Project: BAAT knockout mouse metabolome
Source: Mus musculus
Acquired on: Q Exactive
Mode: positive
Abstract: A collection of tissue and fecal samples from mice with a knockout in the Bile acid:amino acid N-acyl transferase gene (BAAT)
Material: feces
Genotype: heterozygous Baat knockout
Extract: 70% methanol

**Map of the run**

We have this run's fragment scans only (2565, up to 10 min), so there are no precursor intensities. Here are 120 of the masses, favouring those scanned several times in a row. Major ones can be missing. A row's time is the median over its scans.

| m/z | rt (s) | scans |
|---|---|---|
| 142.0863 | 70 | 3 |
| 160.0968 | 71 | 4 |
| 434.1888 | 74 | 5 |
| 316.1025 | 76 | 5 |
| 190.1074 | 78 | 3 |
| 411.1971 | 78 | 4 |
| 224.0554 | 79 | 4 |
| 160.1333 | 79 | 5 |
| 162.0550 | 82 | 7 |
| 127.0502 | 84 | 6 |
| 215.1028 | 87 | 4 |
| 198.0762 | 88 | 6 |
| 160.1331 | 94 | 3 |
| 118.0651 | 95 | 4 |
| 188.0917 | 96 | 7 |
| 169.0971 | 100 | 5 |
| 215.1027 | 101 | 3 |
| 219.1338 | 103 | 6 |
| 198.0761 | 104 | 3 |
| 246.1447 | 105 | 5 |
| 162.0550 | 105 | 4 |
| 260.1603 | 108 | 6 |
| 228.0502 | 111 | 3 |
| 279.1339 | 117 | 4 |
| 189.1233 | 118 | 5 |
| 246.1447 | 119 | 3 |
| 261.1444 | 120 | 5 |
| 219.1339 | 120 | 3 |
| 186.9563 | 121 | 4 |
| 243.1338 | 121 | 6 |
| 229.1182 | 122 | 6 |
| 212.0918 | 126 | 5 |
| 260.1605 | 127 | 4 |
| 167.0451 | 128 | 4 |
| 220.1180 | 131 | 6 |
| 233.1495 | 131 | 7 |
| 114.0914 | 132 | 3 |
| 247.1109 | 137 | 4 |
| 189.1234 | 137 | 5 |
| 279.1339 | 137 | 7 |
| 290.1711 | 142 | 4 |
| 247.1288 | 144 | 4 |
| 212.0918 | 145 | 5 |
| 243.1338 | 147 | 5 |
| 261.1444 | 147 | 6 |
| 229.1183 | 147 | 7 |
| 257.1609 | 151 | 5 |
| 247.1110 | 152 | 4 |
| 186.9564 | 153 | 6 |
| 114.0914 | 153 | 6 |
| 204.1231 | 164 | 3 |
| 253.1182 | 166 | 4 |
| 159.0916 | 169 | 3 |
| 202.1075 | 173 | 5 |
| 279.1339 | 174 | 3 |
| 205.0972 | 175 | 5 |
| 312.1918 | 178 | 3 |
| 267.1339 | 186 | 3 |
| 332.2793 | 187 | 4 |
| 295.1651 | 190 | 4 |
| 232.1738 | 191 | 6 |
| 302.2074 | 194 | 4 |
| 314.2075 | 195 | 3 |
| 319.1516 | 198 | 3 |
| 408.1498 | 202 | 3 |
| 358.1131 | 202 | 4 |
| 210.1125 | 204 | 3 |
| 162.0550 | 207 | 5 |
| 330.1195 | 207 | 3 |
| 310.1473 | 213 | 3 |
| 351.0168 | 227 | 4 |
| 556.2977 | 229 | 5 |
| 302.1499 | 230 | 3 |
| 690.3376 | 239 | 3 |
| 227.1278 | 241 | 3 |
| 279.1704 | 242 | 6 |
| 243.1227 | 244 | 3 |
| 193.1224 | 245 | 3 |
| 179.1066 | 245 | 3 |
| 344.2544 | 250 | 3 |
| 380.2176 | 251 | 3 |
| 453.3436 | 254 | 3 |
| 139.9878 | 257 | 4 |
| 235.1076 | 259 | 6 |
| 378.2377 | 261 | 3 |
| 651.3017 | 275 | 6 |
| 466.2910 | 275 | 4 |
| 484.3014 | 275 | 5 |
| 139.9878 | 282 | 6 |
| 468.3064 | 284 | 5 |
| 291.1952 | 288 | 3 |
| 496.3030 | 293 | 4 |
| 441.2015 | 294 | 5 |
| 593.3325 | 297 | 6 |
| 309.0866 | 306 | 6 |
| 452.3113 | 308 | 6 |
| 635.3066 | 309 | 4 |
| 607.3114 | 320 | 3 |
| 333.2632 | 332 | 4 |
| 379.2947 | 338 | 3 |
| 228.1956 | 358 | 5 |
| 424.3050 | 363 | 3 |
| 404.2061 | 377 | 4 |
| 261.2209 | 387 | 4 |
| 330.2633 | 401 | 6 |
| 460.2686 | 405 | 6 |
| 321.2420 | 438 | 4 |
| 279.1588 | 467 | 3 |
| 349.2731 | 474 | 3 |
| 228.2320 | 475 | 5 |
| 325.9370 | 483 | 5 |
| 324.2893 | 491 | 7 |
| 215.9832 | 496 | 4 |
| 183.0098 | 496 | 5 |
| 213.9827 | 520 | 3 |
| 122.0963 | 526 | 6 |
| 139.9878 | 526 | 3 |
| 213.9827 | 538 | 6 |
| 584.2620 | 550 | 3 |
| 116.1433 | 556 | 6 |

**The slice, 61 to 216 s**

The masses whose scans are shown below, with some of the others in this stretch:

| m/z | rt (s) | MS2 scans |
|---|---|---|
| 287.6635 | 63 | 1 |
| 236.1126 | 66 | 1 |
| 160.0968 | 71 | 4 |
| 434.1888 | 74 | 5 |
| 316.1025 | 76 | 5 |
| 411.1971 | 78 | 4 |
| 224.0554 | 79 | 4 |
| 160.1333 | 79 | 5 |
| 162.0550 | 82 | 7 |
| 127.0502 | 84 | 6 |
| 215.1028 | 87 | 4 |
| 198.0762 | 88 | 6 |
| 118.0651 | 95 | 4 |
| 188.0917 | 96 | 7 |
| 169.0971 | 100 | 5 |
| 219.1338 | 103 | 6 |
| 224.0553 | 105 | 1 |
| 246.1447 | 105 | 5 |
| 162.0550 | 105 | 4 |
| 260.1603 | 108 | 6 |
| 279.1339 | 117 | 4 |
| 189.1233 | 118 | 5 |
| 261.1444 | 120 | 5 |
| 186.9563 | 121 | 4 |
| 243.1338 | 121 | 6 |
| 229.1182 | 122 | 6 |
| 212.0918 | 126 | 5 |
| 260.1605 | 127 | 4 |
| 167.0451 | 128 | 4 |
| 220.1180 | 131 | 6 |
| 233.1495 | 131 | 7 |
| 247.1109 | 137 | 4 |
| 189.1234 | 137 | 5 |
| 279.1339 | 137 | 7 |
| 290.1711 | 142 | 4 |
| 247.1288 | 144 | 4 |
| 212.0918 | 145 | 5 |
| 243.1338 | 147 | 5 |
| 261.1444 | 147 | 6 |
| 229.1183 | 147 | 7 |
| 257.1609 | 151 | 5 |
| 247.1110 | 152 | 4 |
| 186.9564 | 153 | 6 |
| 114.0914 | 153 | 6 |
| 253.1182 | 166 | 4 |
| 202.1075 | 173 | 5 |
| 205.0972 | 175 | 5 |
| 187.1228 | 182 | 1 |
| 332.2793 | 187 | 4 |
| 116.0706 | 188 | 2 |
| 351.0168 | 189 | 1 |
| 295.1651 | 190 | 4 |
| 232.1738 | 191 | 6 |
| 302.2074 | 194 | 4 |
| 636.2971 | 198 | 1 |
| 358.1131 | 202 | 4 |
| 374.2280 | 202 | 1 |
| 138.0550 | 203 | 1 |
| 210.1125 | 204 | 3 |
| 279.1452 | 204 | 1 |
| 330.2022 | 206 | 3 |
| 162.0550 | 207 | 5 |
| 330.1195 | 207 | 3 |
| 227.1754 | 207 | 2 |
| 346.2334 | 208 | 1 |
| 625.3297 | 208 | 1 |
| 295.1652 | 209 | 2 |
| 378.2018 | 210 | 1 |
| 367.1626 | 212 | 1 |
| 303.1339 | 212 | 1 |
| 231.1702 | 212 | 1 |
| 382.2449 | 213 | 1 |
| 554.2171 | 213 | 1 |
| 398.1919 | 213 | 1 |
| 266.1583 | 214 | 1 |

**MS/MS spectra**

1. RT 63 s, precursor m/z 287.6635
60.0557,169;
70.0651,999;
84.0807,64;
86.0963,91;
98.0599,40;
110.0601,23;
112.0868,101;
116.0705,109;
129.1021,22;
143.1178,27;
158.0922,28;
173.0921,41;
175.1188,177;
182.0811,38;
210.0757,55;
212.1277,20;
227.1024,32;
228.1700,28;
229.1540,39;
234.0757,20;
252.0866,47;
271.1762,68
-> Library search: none. No confident formula. By mass alone: 86.0963 C5H12N+, 84.0807 C5H10N+, 70.0651 C4H8N+.

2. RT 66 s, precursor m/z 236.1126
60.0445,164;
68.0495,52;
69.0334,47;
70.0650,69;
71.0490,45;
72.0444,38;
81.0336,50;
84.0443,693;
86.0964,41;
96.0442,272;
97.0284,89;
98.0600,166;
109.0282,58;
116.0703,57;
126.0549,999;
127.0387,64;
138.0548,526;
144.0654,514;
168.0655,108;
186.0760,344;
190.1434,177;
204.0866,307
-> [M+H]+ of C9H17NO6; probably Methyl 2-acetamido-2-deoxy-glucopyranoside, COC1OC(CO)C(O)C(O)C1NC(C)=O or a near isomer. Likely class: Organooxygen compounds.
Candidates for C9H17NO6 [M+H]+, with the chance of each:
- Methyl 2-acetamido-2-deoxy-glucopyranoside, COC1OC(CO)C(O)C(O)C1NC(C)=O: 0.29
- COC1OC(CO)C(O)C(NC(C)=O)C1O: 0.04
- COC1OC(C(O)CO)C(O)C1NC(C)=O: 0.03
- not listed: 0.64
Peak formulas, by exact mass:
- 60.0445 = C2H6NO+
- 68.0495 = C4H6N+
- 69.0334 = C4H5O+
- 70.0650 = C4H8N+
- 71.0490 = C4H7O+
- 81.0336 = C5H5O+
- 84.0443 = C4H6NO+
- 86.0964 = C5H12N+
- 96.0442 = C5H6NO+
- 97.0284 = C5H5O2+
- 98.0600 = C5H8NO+
- 109.0282 = C6H5O2+
- 116.0703 = C5H10NO2+
- 126.0549 = C6H8NO2+
- 127.0387 = C6H7O3+
- 138.0548 = C7H8NO2+
- 144.0654 = C6H10NO3+ (C3H8O3 lost)
- 168.0655 = C8H10NO3+
- 186.0760 = C8H12NO4+
- 204.0866 = C8H14NO5+ (CH4O lost)

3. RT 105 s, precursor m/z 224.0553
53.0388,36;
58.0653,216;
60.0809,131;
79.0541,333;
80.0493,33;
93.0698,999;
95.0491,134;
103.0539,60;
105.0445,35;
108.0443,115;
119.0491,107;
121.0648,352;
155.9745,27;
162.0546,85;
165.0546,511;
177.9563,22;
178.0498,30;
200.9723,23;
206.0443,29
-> Tentative composition C10H10NO5+. The call may need more than this one scan.
Peak formulas, by exact mass:
- 79.0541 = C6H7+
- 93.0698 = C7H9+
- 95.0491 = C6H7O+
- 103.0539 = C8H7+
- 108.0443 = C6H6NO+
- 119.0491 = C8H7O+
- 121.0648 = C8H9O+
- 162.0546 = C9H8NO2+ (CH2O3 lost)
- 165.0546 = C9H9O3+ (CHNO2 lost)

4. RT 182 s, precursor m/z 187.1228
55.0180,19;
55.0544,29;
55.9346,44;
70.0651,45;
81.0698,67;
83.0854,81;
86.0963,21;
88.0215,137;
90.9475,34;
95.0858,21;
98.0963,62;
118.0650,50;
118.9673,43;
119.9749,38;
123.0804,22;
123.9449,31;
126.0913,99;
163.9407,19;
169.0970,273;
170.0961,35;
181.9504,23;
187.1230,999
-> Tentative composition C12H15N2+.

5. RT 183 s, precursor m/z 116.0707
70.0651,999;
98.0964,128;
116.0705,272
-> [M+H]+ of C5H9NO2; probably Proline, O=C(O)C1CCCN1 or a near isomer. Likely class: Carboxylic acids and derivatives.
Candidates for C5H9NO2 [M+H]+, with the chance of each:
- Proline, O=C(O)C1CCCN1: 0.33
- not listed: 0.67
Peak formulas, by exact mass:
- 70.0651 = C4H8N+ (CH2O2 lost)
- 116.0705 = precursor

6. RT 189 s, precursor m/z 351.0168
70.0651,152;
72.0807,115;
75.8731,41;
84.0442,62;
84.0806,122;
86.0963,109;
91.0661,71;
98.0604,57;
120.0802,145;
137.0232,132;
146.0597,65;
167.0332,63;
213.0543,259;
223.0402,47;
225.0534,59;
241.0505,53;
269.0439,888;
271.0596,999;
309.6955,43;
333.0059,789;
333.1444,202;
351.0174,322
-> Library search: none. No confident formula. Neutral losses: H2O to 333.0059, SO3 to 271.0596. By mass alone: 120.0802 C8H10N+, 98.0604 C5H8NO+, 86.0963 C5H12N+, 84.0806 C5H10N+, 84.0442 C4H6NO+, 72.0807 C4H10N+, 70.0651 C4H8N+.

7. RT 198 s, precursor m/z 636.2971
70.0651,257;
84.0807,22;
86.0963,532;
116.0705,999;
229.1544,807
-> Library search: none. Candidate ion formulas, none certain: C27H46N3O14+ 0.11. By mass alone: 116.0705 C5H10NO2+, 86.0963 C5H12N+, 70.0651 C4H8N+.

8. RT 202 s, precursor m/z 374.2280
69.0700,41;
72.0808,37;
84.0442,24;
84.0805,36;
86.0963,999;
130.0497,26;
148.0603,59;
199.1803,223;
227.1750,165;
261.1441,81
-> Tentatively Ile-Ile-Glu, CCC(C)C(N)C(=O)NC(C(=O)NC(CCC(=O)O)C(=O)O)C(C)CC or a related isomer (C17H31N3O6, [M+H]+).
Candidates for C17H31N3O6 [M+H]+, with the chance of each:
- Ile-Ile-Glu, CCC(C)C(N)C(=O)NC(C(=O)NC(CCC(=O)O)C(=O)O)C(C)CC: 0.17
- Leu-Leu-Glu, CC(C)CC(N)C(=O)NC(CC(C)C)C(=O)NC(CCC(=O)O)C(=O)O: 0.10
- Ile-Leu-Glu, CCC(C)C(N)C(=O)NC(CC(C)C)C(=O)NC(CCC(=O)O)C(=O)O: 0.07
- Leu-Ile-Glu, CCC(C)C(NC(=O)C(N)CC(C)C)C(=O)NC(CCC(=O)O)C(=O)O: 0.05
- not listed: 0.61
Peak formulas, by exact mass:
- 69.0700 = C5H9+
- 86.0963 = C5H12N+
- 148.0603 = C5H10NO4+
- 199.1803 = C11H23N2O+
- 227.1750 = C12H23N2O2+
- 261.1441 = C11H21N2O5+

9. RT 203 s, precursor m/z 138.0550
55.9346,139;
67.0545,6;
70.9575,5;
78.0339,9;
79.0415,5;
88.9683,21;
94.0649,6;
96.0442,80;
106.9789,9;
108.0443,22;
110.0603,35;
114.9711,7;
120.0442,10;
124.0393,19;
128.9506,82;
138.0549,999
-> Composition C7H8NO2+; not identified further.

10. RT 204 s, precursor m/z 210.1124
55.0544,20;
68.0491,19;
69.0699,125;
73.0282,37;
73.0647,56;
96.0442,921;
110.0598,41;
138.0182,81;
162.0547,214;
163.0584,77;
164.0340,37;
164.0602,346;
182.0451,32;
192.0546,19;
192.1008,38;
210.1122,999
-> Tentative composition C11H16NO3+.
Candidates for C11H15NO3 [M+H]+, with the chance of each:
- 2-(3-hydroxypyridin-1-ium-1-yl)-4-methylpentanoate, CC(C)CC(C(=O)[O-])[n+]1cccc(O)c1: 0.14
- not listed: 0.86
Peak formulas, by exact mass:
- 69.0699 = C5H9+
- 73.0647 = C4H9O+
- 96.0442 = C5H6NO+
- 110.0598 = C6H8NO+
- 138.0182 = C6H4NO3+ (C5H12 lost)
- 162.0547 = C9H8NO2+
- 192.1008 = C11H14NO2+ (H2O lost)
- 210.1122 = precursor

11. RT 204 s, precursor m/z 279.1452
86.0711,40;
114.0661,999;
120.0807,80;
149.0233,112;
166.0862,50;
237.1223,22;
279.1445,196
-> [M+H]+ of C13H18N4O3; probably CN(CC(=O)NC(Cc1ccccc1)C(=O)O)C(=N)N or a near isomer.
Peak formulas, by exact mass:
- 114.0661 = C4H8N3O+
- 120.0807 = C8H10N+
- 149.0233 = C8H5O3+
- 166.0862 = C9H12NO2+
- 279.1445 = precursor

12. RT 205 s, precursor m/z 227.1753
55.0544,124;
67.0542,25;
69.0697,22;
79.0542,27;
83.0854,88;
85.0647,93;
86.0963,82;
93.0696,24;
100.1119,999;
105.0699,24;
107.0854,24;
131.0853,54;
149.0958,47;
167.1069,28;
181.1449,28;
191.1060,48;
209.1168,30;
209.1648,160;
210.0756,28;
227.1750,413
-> Tentative composition C12H23N2O2+.
Peak formulas, by exact mass:
- 55.0544 = C4H7+
- 83.0854 = C6H11+
- 85.0647 = C5H9O+
- 86.0963 = C5H12N+
- 100.1119 = C6H14N+
- 131.0853 = C10H11+
- 149.0958 = C10H13O+
- 209.1648 = C12H21N2O+ (H2O lost)
- 227.1750 = precursor

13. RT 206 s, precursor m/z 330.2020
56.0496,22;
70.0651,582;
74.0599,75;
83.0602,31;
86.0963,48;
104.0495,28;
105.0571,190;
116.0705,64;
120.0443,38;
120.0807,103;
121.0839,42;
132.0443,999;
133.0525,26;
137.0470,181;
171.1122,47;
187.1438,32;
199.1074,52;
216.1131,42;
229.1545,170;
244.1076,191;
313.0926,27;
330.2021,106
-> C15H28N3O5+; most likely C15H27N3O5 as [M+H]+. No structure assigned. Likely class: Carboxylic acids and derivatives.
Candidates for C15H27N3O5 [M+H]+, with the chance of each:
- Thr-Leu-Pro, CC(C)CC(NC(=O)C(N)C(C)O)C(=O)N1CCCC1C(=O)O: 0.09
- Thr-Ile-Pro, CCC(C)C(NC(=O)C(N)C(C)O)C(=O)N1CCCC1C(=O)O: 0.09
- not listed: 0.82
Peak formulas, by exact mass:
- 70.0651 = C4H8N+
- 74.0599 = C3H8NO+
- 86.0963 = C5H12N+
- 105.0571 = C7H7N+•
- 116.0705 = C5H10NO2+
- 120.0807 = C8H10N+
- 132.0443 = C8H6NO+
- 137.0470 = C7H7NO2+•
- 171.1122 = C8H15N2O2+
- 199.1074 = C9H15N2O3+
- 216.1131 = C12H14N3O+
- 229.1545 = C11H21N2O3+
- 330.2021 = precursor

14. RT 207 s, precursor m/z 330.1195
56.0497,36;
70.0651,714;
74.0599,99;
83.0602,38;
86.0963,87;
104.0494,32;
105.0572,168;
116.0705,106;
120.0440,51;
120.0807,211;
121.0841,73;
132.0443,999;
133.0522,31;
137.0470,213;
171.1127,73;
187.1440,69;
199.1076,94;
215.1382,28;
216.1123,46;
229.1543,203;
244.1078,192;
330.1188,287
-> C15H16N5O4+; most likely C15H15N5O4 as [M+H]+. No structure assigned.
Peak formulas, by exact mass:
- 70.0651 = C4H8N+
- 74.0599 = C3H8NO+
- 105.0572 = C7H7N+•
- 116.0705 = C5H10NO2+
- 120.0440 = C7H6NO+
- 120.0807 = C8H10N+
- 132.0443 = C8H6NO+
- 137.0470 = C7H7NO2+•
- 216.1123 = C12H14N3O+
- 244.1078 = C13H14N3O2+ (C2H2N2O2 lost)
- 330.1188 = precursor

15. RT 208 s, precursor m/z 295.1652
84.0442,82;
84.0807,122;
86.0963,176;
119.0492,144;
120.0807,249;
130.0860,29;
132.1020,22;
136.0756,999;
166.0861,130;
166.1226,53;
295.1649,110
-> C15H23N2O4+; most likely C15H22N2O4 as [M+H]+. No structure assigned. Likely class: Carboxylic acids and derivatives.
Candidates for C15H22N2O4 [M+H]+, with the chance of each:
- H-Tyr-Leu-OH, CC(C)CC(NC(=O)C(N)Cc1ccc(O)cc1)C(=O)O: 0.11
- H-Tyr-Ile-OH, CCC(C)C(NC(=O)C(N)Cc1ccc(O)cc1)C(=O)O: 0.07
- not listed: 0.82
Peak formulas, by exact mass:
- 84.0442 = C4H6NO+
- 84.0807 = C5H10N+
- 86.0963 = C5H12N+
- 119.0492 = C8H7O+
- 120.0807 = C8H10N+
- 136.0756 = C8H10NO+
- 166.0861 = C9H12NO2+
- 166.1226 = C10H16NO+
- 295.1649 = precursor

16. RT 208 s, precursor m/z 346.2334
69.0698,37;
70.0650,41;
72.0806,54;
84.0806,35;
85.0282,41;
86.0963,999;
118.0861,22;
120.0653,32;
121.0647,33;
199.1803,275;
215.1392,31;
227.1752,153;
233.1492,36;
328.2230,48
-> Tentatively Leu-Leu-Thr, CC(C)CC(N)C(=O)NC(CC(C)C)C(=O)NC(C(=O)O)C(C)O or a related isomer (C16H31N3O5, [M+H]+). Likely class: Polypeptides.
Peak formulas, by exact mass:
- 70.0650 = C4H8N+
- 72.0806 = C4H10N+
- 85.0282 = C4H5O2+
- 86.0963 = C5H12N+
- 199.1803 = C11H23N2O+
- 227.1752 = C12H23N2O2+
- 328.2230 = C16H30N3O4+ (H2O lost)

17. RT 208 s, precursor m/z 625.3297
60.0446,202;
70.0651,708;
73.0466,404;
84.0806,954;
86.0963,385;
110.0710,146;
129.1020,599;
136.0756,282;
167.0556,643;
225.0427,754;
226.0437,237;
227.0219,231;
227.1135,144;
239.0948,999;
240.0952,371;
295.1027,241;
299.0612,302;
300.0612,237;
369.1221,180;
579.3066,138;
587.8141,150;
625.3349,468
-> Tentative composition C30H46N6NaO7+. Another ion of the same compound would help confirm this.
Peak formulas, by exact mass:
- 60.0446 = C2H6NO+
- 70.0651 = C4H8N+
- 84.0806 = C5H10N+
- 86.0963 = C5H12N+
- 110.0710 = C5H8N3+
- 129.1020 = C6H13N2O+
- 136.0756 = C8H10NO+
- 227.1135 = C9H15N4O3+
- 239.0948 = C15H13NO2+•
- 295.1027 = C12H15N4O5+
- 300.0612 = C14H10N3O5+
- 625.3349 = precursor

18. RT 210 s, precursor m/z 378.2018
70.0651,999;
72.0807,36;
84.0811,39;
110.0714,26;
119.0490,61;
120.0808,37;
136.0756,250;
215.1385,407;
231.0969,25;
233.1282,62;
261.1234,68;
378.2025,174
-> Tentatively Tyr-Pro-Val, CC(C)C(NC(=O)C1CCCN1C(=O)C(N)Cc1ccc(O)cc1)C(=O)O or a related isomer (C19H27N3O5, [M+H]+). Likely class: Carboxylic acids and derivatives.
Peak formulas, by exact mass:
- 70.0651 = C4H8N+
- 119.0490 = C8H7O+
- 136.0756 = C8H10NO+
- 215.1385 = C10H19N2O3+
- 233.1282 = C13H17N2O2+
- 261.1234 = C14H17N2O3+
- 378.2025 = precursor

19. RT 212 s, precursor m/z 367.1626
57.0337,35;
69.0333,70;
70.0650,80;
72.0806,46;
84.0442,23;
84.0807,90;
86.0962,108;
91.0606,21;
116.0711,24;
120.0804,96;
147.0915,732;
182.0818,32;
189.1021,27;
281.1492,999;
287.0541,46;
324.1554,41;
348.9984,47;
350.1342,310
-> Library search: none. No confident formula. By mass alone: 147.0915 C9H11N2+, 120.0804 C8H10N+, 86.0962 C5H12N+, 84.0807 C5H10N+, 70.0650 C4H8N+, 69.0333 C4H5O+.

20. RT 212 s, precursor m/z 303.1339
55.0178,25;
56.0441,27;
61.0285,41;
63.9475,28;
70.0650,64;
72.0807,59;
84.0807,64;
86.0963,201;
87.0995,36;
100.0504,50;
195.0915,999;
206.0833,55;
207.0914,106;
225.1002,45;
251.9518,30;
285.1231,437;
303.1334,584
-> [M+H]+ of C16H18N2O4; best candidate, uncertain: Aspergillspin B, OCC(O)C(O)CC(O)c1nccc2c1[nH]c1ccccc12. Likely class: Harmala alkaloids.
Candidates for C16H18N2O4 [M+H]+, with the chance of each:
- Aspergillspin B, OCC(O)C(O)CC(O)c1nccc2c1[nH]c1ccccc12: 0.69
- not listed: 0.31
Peak formulas, by exact mass:
- 61.0285 = C2H5O2+
- 70.0650 = C4H8N+
- 72.0807 = C4H10N+
- 84.0807 = C5H10N+
- 86.0963 = C5H12N+
- 195.0915 = C13H11N2+
- 207.0914 = C14H11N2+
- 285.1231 = C16H17N2O3+ (H2O lost)
- 303.1334 = precursor

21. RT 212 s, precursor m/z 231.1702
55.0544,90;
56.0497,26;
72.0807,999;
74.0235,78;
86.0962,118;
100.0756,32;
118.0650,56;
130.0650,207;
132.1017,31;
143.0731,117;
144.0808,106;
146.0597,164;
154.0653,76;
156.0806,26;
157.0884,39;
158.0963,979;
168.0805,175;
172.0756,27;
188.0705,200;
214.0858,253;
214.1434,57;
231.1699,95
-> C11H23N2O3+; most likely C11H22N2O3 as [M+H]+. No structure assigned. Much of the strong signal is not assigned to this ion.

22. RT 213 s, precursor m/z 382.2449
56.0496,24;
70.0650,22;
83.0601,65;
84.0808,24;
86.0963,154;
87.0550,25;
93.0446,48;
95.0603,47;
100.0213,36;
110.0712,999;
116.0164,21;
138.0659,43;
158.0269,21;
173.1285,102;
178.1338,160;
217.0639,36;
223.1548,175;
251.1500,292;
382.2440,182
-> C18H32N5O4+; most likely C18H31N5O4 as [M+H]+. No structure assigned. Likely class: Polypeptides.
Candidates for C18H31N5O4 [M+H]+, with the chance of each:
- CC(C)CC(N)C(=O)NC(Cc1cnc[nH]1)C(=O)NC(CC(C)C)C(=O)O: 0.15
- CCC(C)C(NC(=O)C(Cc1cnc[nH]1)NC(=O)C(N)CC(C)C)C(=O)O: 0.09
- CCC(C)C(N)C(=O)NC(Cc1cnc[nH]1)C(=O)NC(CC(C)C)C(=O)O: 0.05
- CCC(C)C(N)C(=O)NC(Cc1cnc[nH]1)C(=O)NC(C(=O)O)C(C)CC: 0.04
- not listed: 0.67
Peak formulas, by exact mass:
- 83.0601 = C4H7N2+
- 86.0963 = C5H12N+
- 93.0446 = C5H5N2+
- 95.0603 = C5H7N2+
- 110.0712 = C5H8N3+
- 138.0659 = C6H8N3O+
- 173.1285 = C8H17N2O2+
- 178.1338 = C10H16N3+
- 223.1548 = C11H19N4O+
- 251.1500 = C12H19N4O2+
- 382.2440 = precursor

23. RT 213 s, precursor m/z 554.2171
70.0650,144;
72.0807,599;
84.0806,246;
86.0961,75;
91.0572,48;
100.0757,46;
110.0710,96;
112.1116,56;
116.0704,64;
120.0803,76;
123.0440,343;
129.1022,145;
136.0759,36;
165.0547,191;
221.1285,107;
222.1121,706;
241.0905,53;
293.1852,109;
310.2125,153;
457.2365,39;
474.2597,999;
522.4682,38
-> C25H36N3O9S+; most likely C25H35N3O9S as [M+H]+. No structure assigned.
Peak formulas, by exact mass:
- 70.0650 = C4H8N+
- 72.0807 = C4H10N+
- 84.0806 = C5H10N+
- 86.0961 = C5H12N+
- 91.0572 = C4H11S+
- 100.0757 = C5H10NO+
- 110.0710 = C5H8N3+
- 112.1116 = C7H14N+
- 116.0704 = C5H10NO2+
- 120.0803 = C8H10N+
- 123.0440 = C7H7O2+
- 129.1022 = C6H13N2O+
- 165.0547 = C9H9O3+
- 221.1285 = C12H17N2O2+
- 222.1121 = C12H16NO3+
- 293.1852 = C16H25N2O3+
- 310.2125 = C16H28N3O3+
- 474.2597 = C25H36N3O6+ (SO3 lost)

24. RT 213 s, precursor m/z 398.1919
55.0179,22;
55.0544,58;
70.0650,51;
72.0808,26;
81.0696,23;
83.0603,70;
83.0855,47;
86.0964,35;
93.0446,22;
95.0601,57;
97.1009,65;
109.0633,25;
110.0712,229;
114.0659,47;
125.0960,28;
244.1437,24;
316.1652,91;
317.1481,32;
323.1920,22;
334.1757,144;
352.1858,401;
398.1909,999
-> Tentative composition C18H28N3O7+.
Peak formulas, by exact mass:
- 55.0179 = C3H3O+
- 55.0544 = C4H7+
- 70.0650 = C4H8N+
- 72.0808 = C4H10N+
- 81.0696 = C6H9+
- 83.0603 = C4H7N2+
- 83.0855 = C6H11+
- 86.0964 = C5H12N+
- 93.0446 = C5H5N2+
- 95.0601 = C5H7N2+
- 97.1009 = C7H13+
- 110.0712 = C5H8N3+
- 114.0659 = C4H8N3O+
- 125.0960 = C8H13O+
- 244.1437 = C14H18N3O+
- 316.1652 = C17H22N3O3+
- 317.1481 = C17H21N2O4+
- 334.1757 = C17H24N3O4+ (CH2O2 + H2O lost)
- 352.1858 = C17H26N3O5+ (CH2O2 lost)
- 398.1909 = precursor

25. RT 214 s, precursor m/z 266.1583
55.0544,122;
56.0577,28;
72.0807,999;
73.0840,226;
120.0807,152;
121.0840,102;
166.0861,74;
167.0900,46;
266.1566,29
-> [M+H]+ of C14H20N2O3; probably Phenylalanylvaline, CC(C)C(NC(=O)C(N)Cc1ccccc1)C(=O)O or a near isomer. Likely class: Carboxylic acids and derivatives. What was isolated is the M+1 isotope of that ion.

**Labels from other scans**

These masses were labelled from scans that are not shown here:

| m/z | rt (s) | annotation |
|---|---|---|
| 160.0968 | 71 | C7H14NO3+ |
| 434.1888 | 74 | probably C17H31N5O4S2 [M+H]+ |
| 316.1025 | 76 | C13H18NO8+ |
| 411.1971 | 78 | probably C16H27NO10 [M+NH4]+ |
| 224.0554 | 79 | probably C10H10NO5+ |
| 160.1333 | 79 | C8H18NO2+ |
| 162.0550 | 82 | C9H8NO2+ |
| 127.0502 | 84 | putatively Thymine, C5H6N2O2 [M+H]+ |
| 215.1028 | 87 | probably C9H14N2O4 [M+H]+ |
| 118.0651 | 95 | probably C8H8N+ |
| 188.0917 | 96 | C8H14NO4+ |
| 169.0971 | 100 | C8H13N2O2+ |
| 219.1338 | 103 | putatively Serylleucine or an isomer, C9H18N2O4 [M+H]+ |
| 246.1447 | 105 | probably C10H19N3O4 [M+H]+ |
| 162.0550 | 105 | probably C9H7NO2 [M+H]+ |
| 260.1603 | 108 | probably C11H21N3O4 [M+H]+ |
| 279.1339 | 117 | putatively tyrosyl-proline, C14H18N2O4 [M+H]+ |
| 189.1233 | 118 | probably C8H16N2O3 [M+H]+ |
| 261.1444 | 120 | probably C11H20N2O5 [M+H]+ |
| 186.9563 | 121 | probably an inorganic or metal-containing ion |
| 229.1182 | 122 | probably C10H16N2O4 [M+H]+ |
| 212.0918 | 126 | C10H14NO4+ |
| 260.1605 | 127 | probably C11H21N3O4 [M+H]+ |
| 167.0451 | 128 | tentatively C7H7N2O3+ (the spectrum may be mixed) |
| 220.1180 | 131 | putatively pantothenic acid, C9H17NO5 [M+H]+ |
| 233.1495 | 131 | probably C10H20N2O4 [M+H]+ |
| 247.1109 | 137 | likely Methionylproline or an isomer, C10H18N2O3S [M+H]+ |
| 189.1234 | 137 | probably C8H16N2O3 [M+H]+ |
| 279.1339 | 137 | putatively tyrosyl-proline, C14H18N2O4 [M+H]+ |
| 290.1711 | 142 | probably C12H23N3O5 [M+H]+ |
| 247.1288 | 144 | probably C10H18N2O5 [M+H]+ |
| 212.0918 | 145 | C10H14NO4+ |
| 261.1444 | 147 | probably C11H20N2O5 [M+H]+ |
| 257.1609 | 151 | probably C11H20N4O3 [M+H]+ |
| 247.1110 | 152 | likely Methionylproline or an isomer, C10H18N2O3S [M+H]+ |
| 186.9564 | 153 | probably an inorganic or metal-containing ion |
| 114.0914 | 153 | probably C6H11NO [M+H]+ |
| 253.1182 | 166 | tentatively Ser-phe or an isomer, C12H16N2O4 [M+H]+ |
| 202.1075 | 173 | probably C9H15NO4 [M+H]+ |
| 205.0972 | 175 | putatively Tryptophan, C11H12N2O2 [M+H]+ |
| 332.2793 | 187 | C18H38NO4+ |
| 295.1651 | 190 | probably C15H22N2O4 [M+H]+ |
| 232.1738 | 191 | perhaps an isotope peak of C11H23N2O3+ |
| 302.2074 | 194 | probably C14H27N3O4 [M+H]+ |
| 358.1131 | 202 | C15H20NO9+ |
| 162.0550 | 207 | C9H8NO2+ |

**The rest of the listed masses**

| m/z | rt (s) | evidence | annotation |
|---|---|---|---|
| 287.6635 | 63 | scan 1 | not assigned |
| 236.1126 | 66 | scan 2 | likely Methyl 2-acetamido-2-deoxy-glucopyranoside or an isomer, C9H17NO6 [M+H]+ |
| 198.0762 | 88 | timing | probably [M+H-NH3]+ of the molecule that gives 215.1028 (C9H14N2O4) |
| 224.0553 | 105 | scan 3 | tentatively C10H10NO5+ |
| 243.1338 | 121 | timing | probably [M+H-H2O]+ of the molecule that gives 261.1444 (C11H20N2O5) |
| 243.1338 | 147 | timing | probably [M+H-H2O]+ of the molecule that gives 261.1444 (C11H20N2O5) |
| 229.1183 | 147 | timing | probably [M+H-H2O]+ of the molecule that gives 247.1288 (C10H18N2O5) |
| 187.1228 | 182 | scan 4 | tentatively C12H15N2+ |
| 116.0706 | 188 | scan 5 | likely Proline or an isomer, C5H9NO2 [M+H]+ |
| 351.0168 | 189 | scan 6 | not assigned |
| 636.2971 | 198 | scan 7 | not assigned |
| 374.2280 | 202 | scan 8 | tentatively Ile-Ile-Glu or an isomer, C17H31N3O6 [M+H]+ |
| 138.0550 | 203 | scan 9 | probably C7H8NO2+ |
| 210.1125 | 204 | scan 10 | tentatively C11H16NO3+ |
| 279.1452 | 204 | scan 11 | likely CN(CC(=O)NC(Cc1ccccc1)C(=O)O)C(=N)N or an isomer, C13H18N4O3 [M+H]+ |
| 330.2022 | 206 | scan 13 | probably C15H27N3O5 [M+H]+ |
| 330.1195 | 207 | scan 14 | probably C15H15N5O4 [M+H]+ |
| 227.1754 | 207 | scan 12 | tentatively C12H23N2O2+ |
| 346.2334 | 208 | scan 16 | tentatively Leu-Leu-Thr or an isomer, C16H31N3O5 [M+H]+ |
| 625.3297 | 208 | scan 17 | tentatively C30H46N6NaO7+ |
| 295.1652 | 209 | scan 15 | probably C15H22N2O4 [M+H]+ |
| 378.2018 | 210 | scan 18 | tentatively Tyr-Pro-Val or an isomer, C19H27N3O5 [M+H]+ |
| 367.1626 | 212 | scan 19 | not assigned |
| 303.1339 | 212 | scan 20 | tentatively Aspergillspin B, C16H18N2O4 [M+H]+ |
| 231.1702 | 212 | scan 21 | probably C11H22N2O3 [M+H]+ (the spectrum may be mixed) |
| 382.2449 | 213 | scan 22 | probably C18H31N5O4 [M+H]+ |
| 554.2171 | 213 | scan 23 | probably C25H35N3O9S [M+H]+ |
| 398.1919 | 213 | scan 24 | tentatively C18H28N3O7+ |
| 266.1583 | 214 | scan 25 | perhaps an isotope peak of C14H21N2O3+ |

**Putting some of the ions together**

- At 87 s, 2 masses probably come from one molecule, C9H14N2O4: 215.1028 [M+H]+ and 198.0762 [M+H-NH3]+.
- At 120 s, 2 masses probably come from one molecule, C11H20N2O5: 261.1444 [M+H]+ and 243.1338 [M+H-H2O]+.
- At 144 s, 2 masses probably come from one molecule, C10H18N2O5: 247.1288 [M+H]+ and 229.1183 [M+H-H2O]+.
- At 147 s, 2 masses probably come from one molecule, C11H20N2O5: 261.1444 [M+H]+ and 243.1338 [M+H-H2O]+.